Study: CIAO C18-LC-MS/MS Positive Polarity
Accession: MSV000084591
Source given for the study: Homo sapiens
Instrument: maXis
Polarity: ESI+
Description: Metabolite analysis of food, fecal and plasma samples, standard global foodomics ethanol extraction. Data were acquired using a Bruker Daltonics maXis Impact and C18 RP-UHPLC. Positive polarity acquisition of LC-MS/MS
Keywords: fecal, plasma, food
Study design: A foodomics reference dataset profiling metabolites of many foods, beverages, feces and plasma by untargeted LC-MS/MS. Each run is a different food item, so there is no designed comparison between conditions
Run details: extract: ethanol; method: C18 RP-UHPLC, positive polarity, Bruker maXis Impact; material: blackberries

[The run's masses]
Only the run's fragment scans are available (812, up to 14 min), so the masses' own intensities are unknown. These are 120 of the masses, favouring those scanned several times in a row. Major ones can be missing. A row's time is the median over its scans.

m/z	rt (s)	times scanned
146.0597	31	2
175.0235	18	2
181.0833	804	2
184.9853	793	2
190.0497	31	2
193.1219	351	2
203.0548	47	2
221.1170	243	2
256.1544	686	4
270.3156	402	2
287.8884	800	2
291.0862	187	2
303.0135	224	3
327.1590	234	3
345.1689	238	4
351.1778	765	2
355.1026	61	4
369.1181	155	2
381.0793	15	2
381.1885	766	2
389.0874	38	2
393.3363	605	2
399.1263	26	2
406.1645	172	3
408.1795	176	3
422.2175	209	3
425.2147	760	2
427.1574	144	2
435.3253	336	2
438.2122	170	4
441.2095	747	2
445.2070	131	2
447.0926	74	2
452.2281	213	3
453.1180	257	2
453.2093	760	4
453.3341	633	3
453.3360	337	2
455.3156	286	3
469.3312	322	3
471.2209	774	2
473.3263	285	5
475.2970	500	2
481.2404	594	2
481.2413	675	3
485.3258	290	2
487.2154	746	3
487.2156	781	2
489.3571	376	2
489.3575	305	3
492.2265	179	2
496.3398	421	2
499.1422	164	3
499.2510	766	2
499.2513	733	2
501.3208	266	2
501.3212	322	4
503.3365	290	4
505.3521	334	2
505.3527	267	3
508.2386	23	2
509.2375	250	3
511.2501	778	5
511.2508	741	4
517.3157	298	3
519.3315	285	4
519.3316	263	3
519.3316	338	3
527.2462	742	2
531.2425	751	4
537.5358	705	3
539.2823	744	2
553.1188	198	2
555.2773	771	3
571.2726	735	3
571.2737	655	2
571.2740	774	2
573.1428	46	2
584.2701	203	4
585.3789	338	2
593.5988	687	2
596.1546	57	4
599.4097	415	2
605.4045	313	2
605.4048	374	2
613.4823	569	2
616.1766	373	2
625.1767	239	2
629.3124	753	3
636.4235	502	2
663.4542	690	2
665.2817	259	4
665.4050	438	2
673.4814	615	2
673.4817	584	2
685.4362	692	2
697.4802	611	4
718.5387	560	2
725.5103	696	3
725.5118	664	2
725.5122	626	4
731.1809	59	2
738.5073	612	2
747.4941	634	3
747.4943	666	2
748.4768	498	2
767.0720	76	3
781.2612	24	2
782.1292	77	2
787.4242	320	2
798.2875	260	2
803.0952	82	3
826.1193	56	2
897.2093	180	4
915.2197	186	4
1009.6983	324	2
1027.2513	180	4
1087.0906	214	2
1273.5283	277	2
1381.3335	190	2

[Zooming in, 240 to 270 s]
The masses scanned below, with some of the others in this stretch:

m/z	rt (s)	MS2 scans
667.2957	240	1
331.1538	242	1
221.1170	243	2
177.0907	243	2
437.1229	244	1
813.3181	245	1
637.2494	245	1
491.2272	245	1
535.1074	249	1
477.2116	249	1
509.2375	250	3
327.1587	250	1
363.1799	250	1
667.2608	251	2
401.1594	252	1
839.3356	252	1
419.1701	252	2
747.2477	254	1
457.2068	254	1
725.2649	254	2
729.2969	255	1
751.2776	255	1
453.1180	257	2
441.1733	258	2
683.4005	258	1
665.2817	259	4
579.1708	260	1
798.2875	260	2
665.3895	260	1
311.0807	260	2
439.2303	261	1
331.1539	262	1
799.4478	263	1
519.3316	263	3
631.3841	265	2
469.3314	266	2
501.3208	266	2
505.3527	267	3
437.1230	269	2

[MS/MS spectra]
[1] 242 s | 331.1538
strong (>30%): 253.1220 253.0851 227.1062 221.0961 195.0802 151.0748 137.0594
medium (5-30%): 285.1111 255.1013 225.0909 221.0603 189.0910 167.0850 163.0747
The ion is C19H23O5+. Confidence 1.00.
Peak assignments: 137.0594 C8H9O2+ | 151.0748 C9H11O2+ | 163.0747 C10H11O2+ | 167.0850 C13H11+ | 189.0910 C12H13O2+ | 195.0802 C14H11O+ | 221.0961 C16H13O+ | 225.0909 C15H13O2+ | 227.1062 C15H15O2+ | 253.0851 C16H13O3+ | 253.1220 C17H17O2+ loss of C2H6O3 | 255.1013 C16H15O3+ loss of C3H8O2 | 285.1111 C17H17O4+ loss of C2H6O

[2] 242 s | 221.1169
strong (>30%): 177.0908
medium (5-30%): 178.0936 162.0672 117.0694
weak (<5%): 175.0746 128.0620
The ion is C13H17O3+. Confidence 1.00.
Candidates, with the chance of each: COc1cc(CCC=O)cc2c1OC(C)C2 as [M+H]+: 0.17 | 2-methoxy-6-(oxiran-2-ylmethyl)-4-prop-2-enylphenol, C=CCc1cc(CC2CO2)c(O)c(OC)c1 as [M+H]+: 0.06 | 3-(2-hydroxy-3-methoxy-5-prop-2-enylphenyl)propane-1,2-diol, C=CCc1cc(CC(O)CO)c(O)c(OC)c1 as [M+H-H2O]+: 0.05 | not listed: 0.72
Peak assignments: 117.0694 C9H9+ | 162.0672 C10H10O2+• | 175.0746 C11H11O2+ loss of C2H6O | 177.0908 C11H13O2+ loss of C2H4O

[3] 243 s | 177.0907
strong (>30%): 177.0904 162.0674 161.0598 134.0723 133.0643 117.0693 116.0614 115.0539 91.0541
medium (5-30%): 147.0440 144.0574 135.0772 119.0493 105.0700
The ion is C11H13O2+. Confidence 1.00.
Peak assignments: 91.0541 C7H7+ loss of C4H6O2 | 105.0700 C8H9+ loss of C3H4O2 | 115.0539 C9H7+ loss of C2H6O2 | 116.0614 C9H8+• | 117.0693 C9H9+ loss of C2H4O2 | 119.0493 C8H7O+ loss of C3H6O | 133.0643 C9H9O+ loss of C2H4O | 134.0723 C9H10O+• | 144.0574 C10H8O+• | 147.0440 C9H7O2+ loss of C2H6 | 161.0598 C10H9O2+ loss of CH4 | 162.0674 C10H10O2+• | 177.0904 C11H13O2+ precursor

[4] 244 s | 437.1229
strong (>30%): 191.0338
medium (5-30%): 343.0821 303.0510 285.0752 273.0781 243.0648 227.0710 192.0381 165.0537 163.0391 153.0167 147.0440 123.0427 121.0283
Ion C24H21O8+, likely [M+H]+ of C24H20O8; structure open. Confidence 0.96. Likely class: Flavonoids.
Peak assignments: 121.0283 C7H5O2+ | 147.0440 C9H7O2+ | 163.0391 C9H7O3+ | 165.0537 C9H9O3+ | 191.0338 C10H7O4+ | 243.0648 C14H11O4+ | 285.0752 C16H13O5+

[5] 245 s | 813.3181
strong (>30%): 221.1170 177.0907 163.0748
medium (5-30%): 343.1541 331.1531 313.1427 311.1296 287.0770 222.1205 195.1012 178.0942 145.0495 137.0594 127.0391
Small ions: 145.0495 C6H9O4+, 127.0391 C6H7O3+.

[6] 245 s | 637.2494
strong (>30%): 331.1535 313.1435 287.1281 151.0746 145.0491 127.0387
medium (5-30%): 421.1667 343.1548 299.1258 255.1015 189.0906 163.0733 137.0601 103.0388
Ion formula probably C31H41O14+. Confidence 0.79.
Peak assignments: 103.0388 C4H7O3+ | 127.0387 C6H7O3+ | 137.0601 C8H9O2+ | 145.0491 C6H9O4+ | 151.0746 C9H11O2+ | 189.0906 C12H13O2+ | 255.1015 C16H15O3+ | 287.1281 C17H19O4+ | 313.1435 C19H21O4+ | 331.1535 C19H23O5+

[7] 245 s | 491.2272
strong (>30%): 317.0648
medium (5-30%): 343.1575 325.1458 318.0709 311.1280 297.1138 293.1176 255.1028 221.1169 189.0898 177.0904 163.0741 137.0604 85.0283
The ion is C26H35O9+. Another ion of the same compound would help confirm this. Confidence 0.94.
Peak assignments: 85.0283 C4H5O2+ | 137.0604 C8H9O2+ | 163.0741 C10H11O2+ | 177.0904 C11H13O2+ | 189.0898 C12H13O2+ | 221.1169 C13H17O3+ | 311.1280 C19H19O4+ | 317.0648 C16H13O7+

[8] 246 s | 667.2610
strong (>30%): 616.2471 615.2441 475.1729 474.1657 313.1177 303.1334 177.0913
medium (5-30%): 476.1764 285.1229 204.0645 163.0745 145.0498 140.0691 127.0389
Small ions: 127.0389 C6H7O3+.

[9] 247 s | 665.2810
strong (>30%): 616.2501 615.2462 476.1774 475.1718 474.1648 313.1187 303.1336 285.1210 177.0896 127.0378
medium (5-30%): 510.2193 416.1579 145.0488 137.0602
Ion C34H41N4O10+, likely [M+H]+ of C34H40N4O10; structure open. Confidence 0.88. Likely class: Tetrapyrroles and derivatives.
Peak assignments: 137.0602 C8H9O2+ | 145.0488 C6H9O4+ | 177.0896 C9H11N3O+• | 285.1210 C13H19NO6+• | 303.1336 C16H19N2O4+ | 313.1187 C17H17N2O4+ | 416.1579 C21H24N2O7+• | 474.1648 C26H24N3O6+ | 475.1718 C23H27N2O9+ | 510.2193 C24H34N2O10+•

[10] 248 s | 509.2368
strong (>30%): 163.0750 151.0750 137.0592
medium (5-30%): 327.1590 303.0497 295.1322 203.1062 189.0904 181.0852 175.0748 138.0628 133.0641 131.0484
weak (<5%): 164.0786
Tentatively COc1cc(CC(CO)C(COC2OC(C)C(O)C(O)C2O)Cc2ccc(O)c(OC)c2)ccc1O or a related isomer (C26H36O10, [M+H]+). Confidence 0.52.
Candidates for C26H36O10 [M+H]+, with the chance of each: COc1cc(CC(CO)C(COC2OC(C)C(O)C(O)C2O)Cc2ccc(O)c(OC)c2)ccc1O: 0.29 | COc1cc(CC(CO)C(COC2OC(CO)C(O)CC2O)Cc2ccc(O)c(OC)c2)ccc1O: 0.03 | not listed: 0.68
Peak assignments: 131.0484 C9H7O+ | 133.0641 C9H9O+ | 137.0592 C8H9O2+ | 151.0750 C9H11O2+ | 163.0750 C10H11O2+ | 175.0748 C11H11O2+ | 181.0852 C10H13O3+ | 189.0904 C12H13O2+ | 203.1062 C13H15O2+ | 327.1590 C20H23O4+

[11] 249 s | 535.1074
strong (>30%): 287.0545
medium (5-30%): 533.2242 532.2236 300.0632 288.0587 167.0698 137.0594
Ion C24H23O14+, likely [M+H]+ of C24H22O14; structure open. Confidence 0.82. Likely class: Flavonoids.
Candidates, with the chance of each: Luteolin 7-O-(6''-malonylglucoside), O=C(O)CC(=O)OCC1OC(Oc2cc(O)c3c(=O)cc(-c4ccc(O)c(O)c4)oc3c2)C(O)C(O)C1O as [M+H]+: 0.06 | O=C(O)CC(=O)OCC1OC(Oc2cc3c(O)cc(O)cc3[o+]c2-c2ccc(O)c(O)c2)C(O)C(O)C1O as [M]+: 0.06 | not listed: 0.88
Peak assignments: 137.0594 C8H9O2+ | 167.0698 C9H11O3+ | 287.0545 C15H11O6+

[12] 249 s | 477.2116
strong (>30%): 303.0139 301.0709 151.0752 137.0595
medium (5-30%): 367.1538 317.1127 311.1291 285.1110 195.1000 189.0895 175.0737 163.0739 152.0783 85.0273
Ion formula probably C25H33O9+. This spectrum alone may not be enough to confirm it. Confidence 0.71.
Peak assignments: 85.0273 C4H5O2+ | 137.0595 C8H9O2+ | 151.0752 C9H11O2+ | 285.1110 C17H17O4+ | 301.0709 C16H13O6+ | 367.1538 C22H23O5+

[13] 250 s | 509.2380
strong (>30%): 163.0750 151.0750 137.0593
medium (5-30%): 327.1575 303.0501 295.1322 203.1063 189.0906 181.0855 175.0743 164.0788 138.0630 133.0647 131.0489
Tentatively COc1cc(CC(CO)C(COC2OC(C)C(O)C(O)C2O)Cc2ccc(O)c(OC)c2)ccc1O or a related isomer (C26H36O10, [M+H]+). Confidence 0.52.
Candidates for C26H36O10 [M+H]+, with the chance of each: COc1cc(CC(CO)C(COC2OC(C)C(O)C(O)C2O)Cc2ccc(O)c(OC)c2)ccc1O: 0.29 | COc1cc(CC(CO)C(COC2OC(CO)C(O)CC2O)Cc2ccc(O)c(OC)c2)ccc1O: 0.03 | not listed: 0.68
Peak assignments: 131.0489 C9H7O+ | 133.0647 C9H9O+ | 137.0593 C8H9O2+ | 151.0750 C9H11O2+ | 163.0750 C10H11O2+ | 175.0743 C11H11O2+ | 181.0855 C10H13O3+ | 189.0906 C12H13O2+ | 203.1063 C13H15O2+ | 327.1575 C20H23O4+

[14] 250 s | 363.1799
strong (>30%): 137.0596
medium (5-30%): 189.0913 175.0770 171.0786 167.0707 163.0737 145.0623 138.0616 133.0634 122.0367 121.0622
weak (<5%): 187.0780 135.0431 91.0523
Small ions: 137.0596 C8H9O2+. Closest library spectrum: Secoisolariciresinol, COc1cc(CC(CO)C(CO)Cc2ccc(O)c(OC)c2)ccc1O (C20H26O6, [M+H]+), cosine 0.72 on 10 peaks; too weak to name it.

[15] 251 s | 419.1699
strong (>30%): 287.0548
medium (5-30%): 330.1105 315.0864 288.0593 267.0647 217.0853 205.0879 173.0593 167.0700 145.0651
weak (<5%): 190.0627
[M+H]+ of C22H26O8; best candidate, uncertain: syringaresinol, COc1cc(C2OCC3C(c4cc(OC)c(O)c(OC)c4)OCC23)cc(OC)c1O. Confidence 0.63. Likely class: Furanoid lignans.
Candidates for C22H26O8 [M+H]+, with the chance of each: syringaresinol, COc1cc(C2OCC3C(c4cc(OC)c(O)c(OC)c4)OCC23)cc(OC)c1O: 0.63 | COc1cc(O)cc(OC)c1C1OCC2C(c3c(OC)cc(O)cc3OC)OCC12: 0.03 | COc1cc(C2OCC3C(c4cc(CO)c(O)c(CO)c4)OCC23)cc(OC)c1O: 0.03 | not listed: 0.31
Peak assignments: 145.0651 C10H9O+ | 167.0700 C9H11O3+ | 173.0593 C11H9O2+ | 217.0853 C13H13O3+ | 287.0548 C15H11O6+ | 315.0864 C17H15O6+

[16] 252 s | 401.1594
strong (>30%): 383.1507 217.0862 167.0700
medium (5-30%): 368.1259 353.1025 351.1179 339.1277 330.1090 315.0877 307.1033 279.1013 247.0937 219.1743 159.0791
The ion is C22H25O7+.

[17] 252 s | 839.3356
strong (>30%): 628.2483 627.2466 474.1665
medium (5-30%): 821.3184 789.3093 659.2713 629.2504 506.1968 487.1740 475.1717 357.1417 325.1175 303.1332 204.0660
Tentatively Ep-PxB-2, COC(=O)C1C(=O)c2c([nH]c(Cc3[nH]c(C=O)c(C)c3CCOC3OC(CO)C(O)C(O)C3O)c2C)C1c1[nH]c(C=C2NC(=O)C(C(O)CO)=C2C)c(C)c1CCC(=O)O or a related isomer (C41H50N4O15, [M+H]+). Confidence 0.54. Likely class: Tetrapyrroles and derivatives.
Peak assignments: 204.0660 C11H10NO3+ | 303.1332 C16H19N2O4+ | 325.1175 C18H17N2O4+ | 357.1417 C16H23NO8+• | 627.2466 C39H35N2O6+

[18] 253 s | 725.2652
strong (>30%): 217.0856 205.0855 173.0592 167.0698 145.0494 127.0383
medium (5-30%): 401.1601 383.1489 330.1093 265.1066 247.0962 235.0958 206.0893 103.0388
Ion C34H45O17+, likely [M+H]+ of C34H44O17; structure open. Confidence 0.79. Likely class: Lignan glycosides.
Peak assignments: 103.0388 C4H7O3+ | 127.0383 C6H7O3+ | 145.0494 C6H9O4+ | 167.0698 C9H11O3+ | 173.0592 C11H9O2+ | 205.0855 C12H13O3+ | 217.0856 C13H13O3+ | 235.0958 C13H15O4+ | 247.0962 C14H15O4+ | 265.1066 C14H17O5+ | 330.1093 C18H18O6+• | 383.1489 C22H23O6+ | 401.1601 C22H25O7+

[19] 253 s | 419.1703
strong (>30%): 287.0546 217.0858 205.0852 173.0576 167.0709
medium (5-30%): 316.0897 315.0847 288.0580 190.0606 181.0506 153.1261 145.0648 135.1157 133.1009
[M+H]+ of C22H26O8; best candidate, uncertain: syringaresinol, COc1cc(C2OCC3C(c4cc(OC)c(O)c(OC)c4)OCC23)cc(OC)c1O. Confidence 0.61. Likely class: Furanoid lignans.
Candidates for C22H26O8 [M+H]+, with the chance of each: syringaresinol, COc1cc(C2OCC3C(c4cc(OC)c(O)c(OC)c4)OCC23)cc(OC)c1O: 0.61 | COc1cc(O)cc(OC)c1C1OCC2C(c3c(OC)cc(O)cc3OC)OCC12: 0.03 | COc1cc(C2OCC3C(c4cc(CO)c(O)c(CO)c4)OCC23)cc(OC)c1O: 0.03 | not listed: 0.33
Peak assignments: 133.1009 C10H13+ | 135.1157 C10H15+ | 145.0648 C10H9O+ | 153.1261 C10H17O+ | 167.0709 C9H11O3+ | 205.0852 C12H13O3+ | 217.0858 C13H13O3+ | 287.0546 C15H11O6+ | 315.0847 C17H15O6+

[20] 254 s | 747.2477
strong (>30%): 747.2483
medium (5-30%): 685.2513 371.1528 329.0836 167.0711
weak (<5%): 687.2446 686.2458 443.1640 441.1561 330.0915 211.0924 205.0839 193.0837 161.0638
Appears at about the same time as scan 18, and the two masses fit one molecule, C34H44O17, as [M+H]+ there and [M+Na]+ here. So this ion is probably C34H44NaO17+.
Peak assignments: 193.0837 C9H14NaO3+ | 205.0839 C10H14NaO3+ | 329.0836 C12H18NaO9+ | 371.1528 C14H27O11+ | 441.1561 C15H30NaO13+ | 747.2483 C34H44NaO17+ precursor

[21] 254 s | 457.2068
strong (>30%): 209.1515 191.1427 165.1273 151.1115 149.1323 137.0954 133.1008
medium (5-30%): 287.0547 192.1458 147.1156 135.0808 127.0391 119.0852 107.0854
Ion C22H33O10+, likely [M+H]+ of C22H32O10; structure open. Confidence 0.90. Likely class: Fatty Acyls.
Candidates for C22H32O10 [M+H]+, with the chance of each: CC1=CC(=O)CC(C)(C)C1C=CC(C)OC1OC(COC(=O)CC(=O)O)C(O)C(O)C1O (in silico): 0.19 | not listed: 0.81
Peak assignments: 107.0854 C8H11+ | 119.0852 C9H11+ | 127.0391 C6H7O3+ | 133.1008 C10H13+ | 135.0808 C9H11O+ | 137.0954 C9H13O+ | 147.1156 C11H15+ | 149.1323 C11H17+ | 151.1115 C10H15O+ | 165.1273 C11H17O+ | 191.1427 C13H19O+

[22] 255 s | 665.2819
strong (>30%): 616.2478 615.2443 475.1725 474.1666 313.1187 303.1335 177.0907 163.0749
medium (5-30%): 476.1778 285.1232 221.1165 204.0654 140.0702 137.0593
Ion C34H41N4O10+, likely [M+H]+ of C34H40N4O10; structure open. Confidence 0.90. Likely class: Tetrapyrroles and derivatives.
Peak assignments: 137.0593 C8H9O2+ | 140.0702 C7H10NO2+ | 163.0749 C10H11O2+ | 177.0907 C11H13O2+ | 204.0654 C11H10NO3+ | 221.1165 C13H17O3+ | 285.1232 C16H17N2O3+ | 303.1335 C16H19N2O4+ | 313.1187 C17H17N2O4+ | 615.2443 C33H35N4O8+

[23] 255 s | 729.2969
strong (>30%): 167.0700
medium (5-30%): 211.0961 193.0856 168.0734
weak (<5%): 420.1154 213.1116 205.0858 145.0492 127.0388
Ion C34H49O17+, likely [M+H]+ of C34H48O17; structure open. Confidence 0.92.
Peak assignments: 127.0388 C6H7O3+ | 145.0492 C6H9O4+ | 167.0700 C9H11O3+ | 193.0856 C11H13O3+ | 205.0858 C12H13O3+ | 211.0961 C11H15O4+ | 213.1116 C11H17O4+

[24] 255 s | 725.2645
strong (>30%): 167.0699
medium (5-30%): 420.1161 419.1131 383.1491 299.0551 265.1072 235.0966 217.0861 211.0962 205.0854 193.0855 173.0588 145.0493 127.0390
Ion C34H45O17+, likely [M+H]+ of C34H44O17; structure open. Confidence 0.76. Likely class: Lignan glycosides.
Peak assignments: 127.0390 C6H7O3+ | 145.0493 C6H9O4+ | 167.0699 C9H11O3+ | 173.0588 C11H9O2+ | 193.0855 C11H13O3+ | 205.0854 C12H13O3+ | 211.0962 C11H15O4+ | 217.0861 C13H13O3+ | 235.0966 C13H15O4+ | 265.1072 C14H17O5+ | 299.0551 C16H11O6+ | 383.1491 C22H23O6+

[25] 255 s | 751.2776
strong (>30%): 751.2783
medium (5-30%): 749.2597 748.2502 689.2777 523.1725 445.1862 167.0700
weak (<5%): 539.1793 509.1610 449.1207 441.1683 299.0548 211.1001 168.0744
Appears at about the same time as scan 23, and the two masses fit one molecule, C34H48O17, as [M+H]+ there and [M+Na]+ here. That would make the ion C34H48NaO17+.
Peak assignments: 167.0700 C9H11O3+ | 299.0548 C16H11O6+ | 445.1862 C24H29O8+ | 509.1610 C22H30NaO12+ | 689.2777 C33H46NaO14+ loss of CH2O3 | 751.2783 C34H48NaO17+ precursor

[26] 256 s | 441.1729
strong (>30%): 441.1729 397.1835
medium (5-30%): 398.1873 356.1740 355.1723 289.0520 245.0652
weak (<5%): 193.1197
Ion C19H30NaO10+, likely [M+Na]+ of C19H30O10; structure open. Confidence 0.91.
Peak assignments: 193.1197 C10H18NaO2+ | 245.0652 C10H13O7+ | 289.0520 C9H14NaO9+ | 355.1723 C16H28NaO7+ loss of C3H2O3 | 397.1835 C18H30NaO8+ loss of CO2 | 441.1729 C19H30NaO10+ precursor

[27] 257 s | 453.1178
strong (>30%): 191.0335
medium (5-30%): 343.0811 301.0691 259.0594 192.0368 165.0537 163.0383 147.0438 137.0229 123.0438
[M+H]+ of C24H20O9; best candidate, uncertain: Cinchonain-Ib, O=C1CC(c2ccc(O)c(O)c2)c2c(cc(O)c3c2OC(c2ccc(O)c(O)c2)C(O)C3)O1. Confidence 0.67. Likely class: Flavonoids.
Candidates for C24H20O9 [M+H]+, with the chance of each: Cinchonain-Ib, O=C1CC(c2ccc(O)c(O)c2)c2c(cc(O)c3c2OC(c2ccc(O)c(O)c2)C(O)C3)O1: 0.67 | cinchonain Id, O=C1CC(c2ccc(O)c(O)c2)c2c(O)cc3c(c2O1)CC(O)C(c1ccc(O)c(O)c1)O3: 0.05 | O=C1CC(c2ccc(O)c(O)c2)c2c(cc3c(c2O)CC(O)C(c2ccc(O)c(O)c2)O3)O1: 0.04 | not listed: 0.24
Peak assignments: 137.0229 C7H5O3+ | 147.0438 C9H7O2+ | 163.0383 C9H7O3+ | 165.0537 C9H9O3+ | 191.0335 C10H7O4+ | 259.0594 C14H11O5+ | 301.0691 C16H13O6+ | 343.0811 C18H15O7+

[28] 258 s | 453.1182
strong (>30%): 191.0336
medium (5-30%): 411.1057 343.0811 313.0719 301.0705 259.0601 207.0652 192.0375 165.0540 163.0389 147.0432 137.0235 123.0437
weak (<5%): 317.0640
[M+H]+ of C24H20O9; best candidate, uncertain: Cinchonain-Ib, O=C1CC(c2ccc(O)c(O)c2)c2c(cc(O)c3c2OC(c2ccc(O)c(O)c2)C(O)C3)O1. Confidence 0.67. Likely class: Flavonoids.
Candidates for C24H20O9 [M+H]+, with the chance of each: Cinchonain-Ib, O=C1CC(c2ccc(O)c(O)c2)c2c(cc(O)c3c2OC(c2ccc(O)c(O)c2)C(O)C3)O1: 0.67 | cinchonain Id, O=C1CC(c2ccc(O)c(O)c2)c2c(O)cc3c(c2O1)CC(O)C(c1ccc(O)c(O)c1)O3: 0.05 | O=C1CC(c2ccc(O)c(O)c2)c2c(cc3c(c2O)CC(O)C(c2ccc(O)c(O)c2)O3)O1: 0.04 | not listed: 0.24
Peak assignments: 137.0235 C7H5O3+ | 147.0432 C9H7O2+ | 163.0389 C9H7O3+ | 165.0540 C9H9O3+ | 191.0336 C10H7O4+ | 207.0652 C11H11O4+ | 259.0601 C14H11O5+ | 301.0705 C16H13O6+ | 317.0640 C16H13O7+ | 343.0811 C18H15O7+ | 411.1057 C22H19O8+ loss of C2H2O

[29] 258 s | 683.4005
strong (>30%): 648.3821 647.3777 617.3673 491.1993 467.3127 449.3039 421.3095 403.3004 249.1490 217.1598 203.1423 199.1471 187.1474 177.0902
Likely CC1(C)CCC2(C(=O)OC3OC(CO)C(O)C(O)C3O)CCC3(C)C(=CCC4C5(C)CC(O)C(O)C(C)(CO)C5C(O)CC43C)C2C1O or a close isomer (C36H58O12, [M+H]+). Confidence 0.75.
Peak assignments: 177.0902 C11H13O2+ | 187.1474 C14H19+ | 199.1471 C15H19+ | 203.1423 C14H19O+ | 249.1490 C15H21O3+ | 617.3673 C35H53O9+ | 647.3777 C36H55O10+ loss of 2 H2O

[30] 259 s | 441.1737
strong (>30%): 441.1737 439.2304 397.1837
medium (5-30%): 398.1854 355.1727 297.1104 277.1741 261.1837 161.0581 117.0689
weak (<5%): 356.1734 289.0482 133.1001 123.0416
Ion formula probably C19H30NaO10+.

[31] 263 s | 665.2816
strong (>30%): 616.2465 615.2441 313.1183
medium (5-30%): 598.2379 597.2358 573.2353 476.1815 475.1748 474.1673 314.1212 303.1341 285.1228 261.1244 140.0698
Ion formula probably C34H41N4O10+. Confidence 0.55.
Peak assignments: 140.0698 C7H10NO2+ | 285.1228 C16H17N2O3+ | 303.1341 C16H19N2O4+ | 313.1183 C17H17N2O4+ | 474.1673 C31H24NO4+ | 475.1748 C28H27O7+ | 476.1815 C26H26N3O6+ | 615.2441 C33H35N4O8+

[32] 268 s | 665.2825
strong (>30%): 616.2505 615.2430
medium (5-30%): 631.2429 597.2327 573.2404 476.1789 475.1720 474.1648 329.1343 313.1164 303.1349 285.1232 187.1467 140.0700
Small ions: 140.0700 C7H10NO2+.

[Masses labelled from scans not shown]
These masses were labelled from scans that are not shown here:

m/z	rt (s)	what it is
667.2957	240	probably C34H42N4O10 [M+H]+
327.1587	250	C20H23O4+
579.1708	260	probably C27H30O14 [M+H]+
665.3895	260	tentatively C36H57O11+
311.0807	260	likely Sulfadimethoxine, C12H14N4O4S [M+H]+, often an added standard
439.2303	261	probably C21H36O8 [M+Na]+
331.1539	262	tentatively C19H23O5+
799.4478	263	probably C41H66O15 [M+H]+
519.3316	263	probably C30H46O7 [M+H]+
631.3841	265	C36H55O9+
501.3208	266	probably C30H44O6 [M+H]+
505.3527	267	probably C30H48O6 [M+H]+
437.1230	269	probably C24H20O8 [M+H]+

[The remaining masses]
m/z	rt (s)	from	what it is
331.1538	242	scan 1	C19H23O5+
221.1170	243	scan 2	C13H17O3+
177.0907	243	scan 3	C11H13O2+
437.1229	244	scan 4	probably C24H20O8 [M+H]+
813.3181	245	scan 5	unknown
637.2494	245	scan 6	tentatively C31H41O14+
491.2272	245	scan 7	probably C26H35O9+
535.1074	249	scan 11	probably C24H22O14 [M+H]+
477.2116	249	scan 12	tentatively C25H33O9+
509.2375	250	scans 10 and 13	tentatively COc1cc(CC(CO)C(COC2OC(C)C(O)C(O)C2O)Cc2ccc(O)c(OC)c2)ccc1O or an isomer, C26H36O10 [M+H]+
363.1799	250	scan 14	unknown
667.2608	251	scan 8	unknown
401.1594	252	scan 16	probably C22H25O7+
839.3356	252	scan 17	tentatively Ep-PxB-2 or an isomer, C41H50N4O15 [M+H]+
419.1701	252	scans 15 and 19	tentatively syringaresinol, C22H26O8 [M+H]+
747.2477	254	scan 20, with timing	probably [M+Na]+ of the molecule that gives 725.2649 (C34H44O17)
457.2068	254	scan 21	probably C22H32O10 [M+H]+
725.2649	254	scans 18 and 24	probably C34H44O17 [M+H]+
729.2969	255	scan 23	probably C34H48O17 [M+H]+
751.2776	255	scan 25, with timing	probably [M+Na]+ of the molecule that gives 729.2969 (C34H48O17)
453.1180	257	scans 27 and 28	tentatively Cinchonain-Ib, C24H20O9 [M+H]+
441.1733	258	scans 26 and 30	probably C19H30O10 [M+Na]+
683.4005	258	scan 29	likely CC1(C)CCC2(C(=O)OC3OC(CO)C(O)C(O)C3O)CCC3(C)C(=CCC4C5(C)CC(O)C(O)C(C)(CO)C5C(O)CC43C)C2C1O or an isomer, C36H58O12 [M+H]+
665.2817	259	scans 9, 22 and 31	probably C34H40N4O10 [M+H]+
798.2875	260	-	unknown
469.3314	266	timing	probably [M+H-2H2O]+ of the molecule that gives 505.3527 (C30H48O6)

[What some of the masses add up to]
- At 254 s, 2 masses probably come from one molecule, C34H44O17: 725.2649 [M+H]+ and 747.2477 [M+Na]+.
- At 255 s, 2 masses probably come from one molecule, C34H48O17: 729.2969 [M+H]+ and 751.2776 [M+Na]+.
- At 267 s, 2 masses probably come from one molecule, C30H48O6: 505.3527 [M+H]+ and 469.3314 [M+H-2H2O]+.